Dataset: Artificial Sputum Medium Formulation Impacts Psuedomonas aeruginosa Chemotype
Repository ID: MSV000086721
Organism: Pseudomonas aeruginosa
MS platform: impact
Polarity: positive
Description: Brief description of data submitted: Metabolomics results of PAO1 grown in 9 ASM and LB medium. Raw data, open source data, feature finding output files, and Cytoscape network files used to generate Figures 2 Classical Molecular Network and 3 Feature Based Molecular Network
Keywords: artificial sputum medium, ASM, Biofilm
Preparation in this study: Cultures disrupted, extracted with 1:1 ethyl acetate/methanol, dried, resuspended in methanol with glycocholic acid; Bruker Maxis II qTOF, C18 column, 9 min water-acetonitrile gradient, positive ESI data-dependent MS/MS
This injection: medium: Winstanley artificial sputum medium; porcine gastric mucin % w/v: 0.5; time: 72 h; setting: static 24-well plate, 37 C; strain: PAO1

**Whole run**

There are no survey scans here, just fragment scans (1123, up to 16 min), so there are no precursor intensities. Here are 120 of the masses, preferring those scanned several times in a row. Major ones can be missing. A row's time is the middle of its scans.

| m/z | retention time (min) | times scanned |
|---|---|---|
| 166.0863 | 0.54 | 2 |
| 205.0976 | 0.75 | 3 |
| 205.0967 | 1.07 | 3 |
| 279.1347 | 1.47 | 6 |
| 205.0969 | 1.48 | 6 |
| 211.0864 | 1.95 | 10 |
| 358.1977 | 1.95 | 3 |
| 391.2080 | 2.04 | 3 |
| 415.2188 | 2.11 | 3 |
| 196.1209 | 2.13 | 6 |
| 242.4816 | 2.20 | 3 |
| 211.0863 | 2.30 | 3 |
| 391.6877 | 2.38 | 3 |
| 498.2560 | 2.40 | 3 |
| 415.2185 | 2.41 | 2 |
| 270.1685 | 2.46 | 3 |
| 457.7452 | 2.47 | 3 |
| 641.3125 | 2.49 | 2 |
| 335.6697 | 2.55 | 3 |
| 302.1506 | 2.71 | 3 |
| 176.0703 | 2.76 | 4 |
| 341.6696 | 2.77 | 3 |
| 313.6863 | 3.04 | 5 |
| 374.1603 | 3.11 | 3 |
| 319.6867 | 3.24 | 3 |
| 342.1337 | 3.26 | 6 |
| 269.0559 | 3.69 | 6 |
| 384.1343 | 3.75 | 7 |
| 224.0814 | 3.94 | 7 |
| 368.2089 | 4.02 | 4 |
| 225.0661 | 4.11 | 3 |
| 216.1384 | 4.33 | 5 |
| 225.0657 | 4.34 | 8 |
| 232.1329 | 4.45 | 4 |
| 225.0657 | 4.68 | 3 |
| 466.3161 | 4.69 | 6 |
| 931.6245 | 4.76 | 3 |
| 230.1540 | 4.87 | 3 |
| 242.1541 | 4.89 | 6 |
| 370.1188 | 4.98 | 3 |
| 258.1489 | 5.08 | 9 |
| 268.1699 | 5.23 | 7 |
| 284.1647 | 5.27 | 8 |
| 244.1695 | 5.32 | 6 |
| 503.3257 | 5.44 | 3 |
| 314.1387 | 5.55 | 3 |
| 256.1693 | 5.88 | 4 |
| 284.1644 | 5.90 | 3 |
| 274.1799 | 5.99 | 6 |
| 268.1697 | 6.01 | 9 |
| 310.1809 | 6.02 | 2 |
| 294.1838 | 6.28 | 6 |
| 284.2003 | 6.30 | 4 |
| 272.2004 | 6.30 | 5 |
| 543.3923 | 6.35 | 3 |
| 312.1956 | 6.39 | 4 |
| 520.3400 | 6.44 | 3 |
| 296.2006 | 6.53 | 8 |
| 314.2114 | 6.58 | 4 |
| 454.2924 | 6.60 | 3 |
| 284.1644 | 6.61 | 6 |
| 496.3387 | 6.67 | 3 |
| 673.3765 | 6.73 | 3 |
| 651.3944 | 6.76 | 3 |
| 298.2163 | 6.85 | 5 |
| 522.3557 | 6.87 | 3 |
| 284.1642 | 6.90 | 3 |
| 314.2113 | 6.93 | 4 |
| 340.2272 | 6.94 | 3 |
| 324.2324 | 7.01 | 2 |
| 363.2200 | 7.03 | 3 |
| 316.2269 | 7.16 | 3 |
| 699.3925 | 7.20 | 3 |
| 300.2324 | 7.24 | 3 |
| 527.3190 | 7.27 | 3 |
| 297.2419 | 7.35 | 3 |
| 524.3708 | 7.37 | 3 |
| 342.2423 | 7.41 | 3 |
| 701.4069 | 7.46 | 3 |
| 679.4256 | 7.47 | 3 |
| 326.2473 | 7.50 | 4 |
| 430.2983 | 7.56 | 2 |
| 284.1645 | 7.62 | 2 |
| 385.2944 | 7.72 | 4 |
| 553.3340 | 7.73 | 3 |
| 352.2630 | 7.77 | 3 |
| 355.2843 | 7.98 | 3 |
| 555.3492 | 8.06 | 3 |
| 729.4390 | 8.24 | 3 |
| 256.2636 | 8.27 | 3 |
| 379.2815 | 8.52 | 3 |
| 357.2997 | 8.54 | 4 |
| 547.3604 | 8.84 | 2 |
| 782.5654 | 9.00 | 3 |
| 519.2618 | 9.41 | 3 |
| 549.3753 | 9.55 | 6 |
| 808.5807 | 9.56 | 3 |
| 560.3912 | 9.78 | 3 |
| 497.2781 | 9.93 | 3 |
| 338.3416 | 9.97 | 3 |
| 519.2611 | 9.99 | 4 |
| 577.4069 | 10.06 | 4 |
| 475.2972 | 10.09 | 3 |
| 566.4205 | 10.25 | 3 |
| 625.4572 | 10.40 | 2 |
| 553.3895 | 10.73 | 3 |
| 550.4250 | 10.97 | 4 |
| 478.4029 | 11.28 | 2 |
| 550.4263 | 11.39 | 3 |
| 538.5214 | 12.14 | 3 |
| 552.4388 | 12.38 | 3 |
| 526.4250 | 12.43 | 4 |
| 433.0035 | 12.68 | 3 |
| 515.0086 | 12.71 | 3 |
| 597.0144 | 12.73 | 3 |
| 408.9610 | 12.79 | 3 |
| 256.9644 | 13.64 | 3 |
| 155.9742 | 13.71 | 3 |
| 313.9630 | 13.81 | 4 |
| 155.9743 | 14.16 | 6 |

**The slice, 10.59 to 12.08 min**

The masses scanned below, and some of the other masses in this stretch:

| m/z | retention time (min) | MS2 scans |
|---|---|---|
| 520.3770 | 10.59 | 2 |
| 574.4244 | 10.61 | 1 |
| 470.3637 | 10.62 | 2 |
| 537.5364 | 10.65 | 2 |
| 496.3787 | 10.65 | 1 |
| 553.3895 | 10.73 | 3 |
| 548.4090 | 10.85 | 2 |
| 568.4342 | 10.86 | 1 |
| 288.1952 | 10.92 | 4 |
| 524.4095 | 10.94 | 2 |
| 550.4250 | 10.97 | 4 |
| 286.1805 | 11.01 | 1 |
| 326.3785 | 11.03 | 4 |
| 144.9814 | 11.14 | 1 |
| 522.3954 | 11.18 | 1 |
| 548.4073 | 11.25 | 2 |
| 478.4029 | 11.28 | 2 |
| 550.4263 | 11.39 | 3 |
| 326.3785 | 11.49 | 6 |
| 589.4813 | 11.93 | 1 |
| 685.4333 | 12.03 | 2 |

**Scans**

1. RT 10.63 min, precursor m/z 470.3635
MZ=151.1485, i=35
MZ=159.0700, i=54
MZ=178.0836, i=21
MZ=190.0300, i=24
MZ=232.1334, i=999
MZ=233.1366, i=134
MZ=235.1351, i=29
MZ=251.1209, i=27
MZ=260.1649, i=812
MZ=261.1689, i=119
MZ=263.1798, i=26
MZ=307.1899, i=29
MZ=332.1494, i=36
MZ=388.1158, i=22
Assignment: Candidate ion formulas, none certain: C30H48NO3+ 0.48.

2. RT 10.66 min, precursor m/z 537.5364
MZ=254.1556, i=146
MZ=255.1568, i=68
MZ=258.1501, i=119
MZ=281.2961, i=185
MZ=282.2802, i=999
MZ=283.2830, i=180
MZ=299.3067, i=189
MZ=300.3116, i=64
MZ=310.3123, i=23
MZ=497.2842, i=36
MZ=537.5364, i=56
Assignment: Tentatively N-[2-(hexadecanoylamino)ethyl]hexadecanamide, CCCCCCCCCCCCCCCC(=O)NCCNC(=O)CCCCCCCCCCCCCCC or a related isomer (C34H68N2O2, [M+H]+). Confidence 0.58. Likely class: Fatty Acyls. This scan alone may not settle the call.
Annotated peaks:
- 281.2961 C18H37N2+
- 282.2802 C18H36NO+
- 299.3067 C18H39N2O+
- 537.5364 precursor

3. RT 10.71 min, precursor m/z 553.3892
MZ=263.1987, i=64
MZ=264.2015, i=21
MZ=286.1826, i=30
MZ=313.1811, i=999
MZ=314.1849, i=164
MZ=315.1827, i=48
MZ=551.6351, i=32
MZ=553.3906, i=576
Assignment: Ion C30H58NaO5S+, likely [M+Na]+ of C30H58O5S; structure open. Confidence 0.71.
Chance of each structure for C30H58O5S [M+Na]+:
- Didodecyl 3,3'-sulphinylbispropionate, CCCCCCCCCCCCOC(=O)CC[S+]([O-])CCC(=O)OCCCCCCCCCCCC (0.37)
- not listed (0.63)
Annotated peaks:
- 263.1987 C15H28NaO2+
- 313.1811 C15H30NaO3S+
- 553.3906 precursor

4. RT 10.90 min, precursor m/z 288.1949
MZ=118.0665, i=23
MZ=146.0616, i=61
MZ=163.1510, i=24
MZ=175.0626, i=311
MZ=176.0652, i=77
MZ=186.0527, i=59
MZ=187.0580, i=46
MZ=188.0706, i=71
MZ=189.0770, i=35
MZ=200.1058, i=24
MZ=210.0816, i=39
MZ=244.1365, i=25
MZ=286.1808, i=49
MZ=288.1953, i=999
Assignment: The ion is C18H26NO2+. Confidence 0.95. Likely class: Quinolines and derivatives. This scan alone may not settle the call.
Annotated peaks:
- 175.0626 C10H9NO2+•
- 188.0706 C11H10NO2+ loss of C7H16
- 288.1953 precursor

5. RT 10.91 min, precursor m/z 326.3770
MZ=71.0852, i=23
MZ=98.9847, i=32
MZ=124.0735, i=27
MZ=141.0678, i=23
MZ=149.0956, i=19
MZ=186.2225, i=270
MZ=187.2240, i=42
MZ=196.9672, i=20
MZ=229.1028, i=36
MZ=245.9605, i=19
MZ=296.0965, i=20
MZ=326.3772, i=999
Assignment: Tentatively Didecyl-dimethylammonium, CCCCCCCCCC[N+](C)(C)CCCCCCCCCC or a related isomer (C22H48N, [M]+). This scan alone may not settle the call. Confidence 0.59.
Annotated peaks:
- 71.0852 C5H11+
- 186.2225 C12H28N+ loss of C10H20
- 326.3772 precursor

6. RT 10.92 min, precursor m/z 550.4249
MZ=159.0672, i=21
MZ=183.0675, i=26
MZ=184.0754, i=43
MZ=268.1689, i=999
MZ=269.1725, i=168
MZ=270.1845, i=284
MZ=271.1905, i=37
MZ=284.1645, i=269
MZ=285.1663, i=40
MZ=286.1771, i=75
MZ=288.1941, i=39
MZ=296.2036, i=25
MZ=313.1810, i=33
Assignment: Best ion formula, uncertain: C36H56NO3+. Confidence 0.69.
Annotated peaks:
- 184.0754 C12H10NO+
- 268.1689 C18H22NO+
- 270.1845 C18H24NO+
- 284.1645 C18H22NO2+

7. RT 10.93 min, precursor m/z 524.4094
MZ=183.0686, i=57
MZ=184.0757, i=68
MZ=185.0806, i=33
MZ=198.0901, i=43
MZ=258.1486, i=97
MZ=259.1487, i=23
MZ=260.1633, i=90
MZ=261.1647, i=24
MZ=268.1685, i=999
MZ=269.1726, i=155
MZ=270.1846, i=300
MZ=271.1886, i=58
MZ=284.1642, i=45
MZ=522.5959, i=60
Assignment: Best ion formula, uncertain: C34H54NO3+. Confidence 0.66.
Annotated peaks:
- 184.0757 C12H10NO+
- 258.1486 C16H20NO2+
- 260.1633 C16H22NO2+
- 268.1685 C18H22NO+
- 270.1846 C18H24NO+
- 284.1642 C18H22NO2+

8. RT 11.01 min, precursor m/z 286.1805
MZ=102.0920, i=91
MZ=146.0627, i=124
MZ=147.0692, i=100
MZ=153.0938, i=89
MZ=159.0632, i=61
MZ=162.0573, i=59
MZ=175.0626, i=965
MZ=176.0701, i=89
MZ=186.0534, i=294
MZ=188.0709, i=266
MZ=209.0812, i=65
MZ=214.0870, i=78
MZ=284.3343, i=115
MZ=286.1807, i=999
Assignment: Ion C18H24NO2+, likely [M+H]+ of C18H23NO2; structure open. This scan alone may not settle the call. Confidence 0.85.
Chance of each structure for C18H23NO2 [M+H]+:
- 1-hydroxy-2-(non-1-en-1-yl)quinolin-4-one, CCCCCCCC=Cc1cc(=O)c2ccccc2n1O (0.27)
- CCCCCCCC=Cc1[nH]c2ccccc2c(=O)c1O (in silico) (0.09)
- not listed (0.64)
Annotated peaks:
- 102.0920 C5H12NO+ loss of C13H12O
- 175.0626 C10H9NO2+•
- 176.0701 C10H10NO2+ loss of C8H14
- 188.0709 C11H10NO2+ loss of C7H14
- 214.0870 C13H12NO2+ loss of C5H12
- 286.1807 precursor

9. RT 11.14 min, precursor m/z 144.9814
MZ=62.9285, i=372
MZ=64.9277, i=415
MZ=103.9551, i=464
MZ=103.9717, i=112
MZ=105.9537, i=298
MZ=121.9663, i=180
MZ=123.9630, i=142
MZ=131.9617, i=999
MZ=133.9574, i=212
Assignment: Likely inorganic or metal-containing ion. Confidence 0.80.

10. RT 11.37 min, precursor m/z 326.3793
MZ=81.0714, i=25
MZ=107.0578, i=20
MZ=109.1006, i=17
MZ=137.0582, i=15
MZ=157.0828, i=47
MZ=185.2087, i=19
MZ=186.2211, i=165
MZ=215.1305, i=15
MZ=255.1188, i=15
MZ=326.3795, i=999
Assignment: Tentatively Didecyl-dimethylammonium, CCCCCCCCCC[N+](C)(C)CCCCCCCCCC or a related isomer (C22H48N, [M]+). Confidence 0.55.
Annotated peaks:
- 186.2211 C12H28N+ loss of C10H20
- 326.3795 precursor

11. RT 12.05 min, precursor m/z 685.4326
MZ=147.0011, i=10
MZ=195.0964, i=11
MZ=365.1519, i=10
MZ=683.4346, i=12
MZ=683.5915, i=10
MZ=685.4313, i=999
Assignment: The ion is C42H63NaO4P+. Another ion of the same compound would help confirm this.

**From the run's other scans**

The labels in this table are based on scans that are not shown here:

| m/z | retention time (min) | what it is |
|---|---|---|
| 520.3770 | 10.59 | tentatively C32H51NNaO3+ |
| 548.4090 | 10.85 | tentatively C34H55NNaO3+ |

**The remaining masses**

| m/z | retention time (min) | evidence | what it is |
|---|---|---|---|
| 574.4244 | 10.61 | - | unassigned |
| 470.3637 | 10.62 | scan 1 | unassigned |
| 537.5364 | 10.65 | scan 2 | tentatively N-[2-(hexadecanoylamino)ethyl]hexadecanamide or an isomer, C34H68N2O2 [M+H]+, usually a lab contaminant |
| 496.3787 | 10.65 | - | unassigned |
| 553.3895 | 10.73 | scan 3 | probably C30H58O5S [M+Na]+ |
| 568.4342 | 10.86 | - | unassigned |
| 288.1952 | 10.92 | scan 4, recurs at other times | probably C18H26NO2+ (perhaps background, or a peak's tail) |
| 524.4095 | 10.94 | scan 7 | tentatively C34H54NO3+ |
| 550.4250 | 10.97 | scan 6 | tentatively C36H56NO3+ |
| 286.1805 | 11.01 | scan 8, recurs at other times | probably C18H23NO2 [M+H]+ (perhaps background, or a peak's tail) |
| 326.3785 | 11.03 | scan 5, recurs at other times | tentatively Didecyl-dimethylammonium or an isomer, C22H48N [M]+, usually a lab contaminant (perhaps background, or a peak's tail) |
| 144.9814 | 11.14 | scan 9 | probably an inorganic or metal-containing ion |
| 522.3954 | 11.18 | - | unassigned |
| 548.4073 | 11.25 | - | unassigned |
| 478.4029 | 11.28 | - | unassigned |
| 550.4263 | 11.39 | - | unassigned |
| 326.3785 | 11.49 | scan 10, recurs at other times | tentatively Didecyl-dimethylammonium or an isomer, C22H48N [M]+, usually a lab contaminant (perhaps background, or a peak's tail) |
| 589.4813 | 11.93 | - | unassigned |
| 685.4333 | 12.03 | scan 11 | probably C42H63NaO4P+ |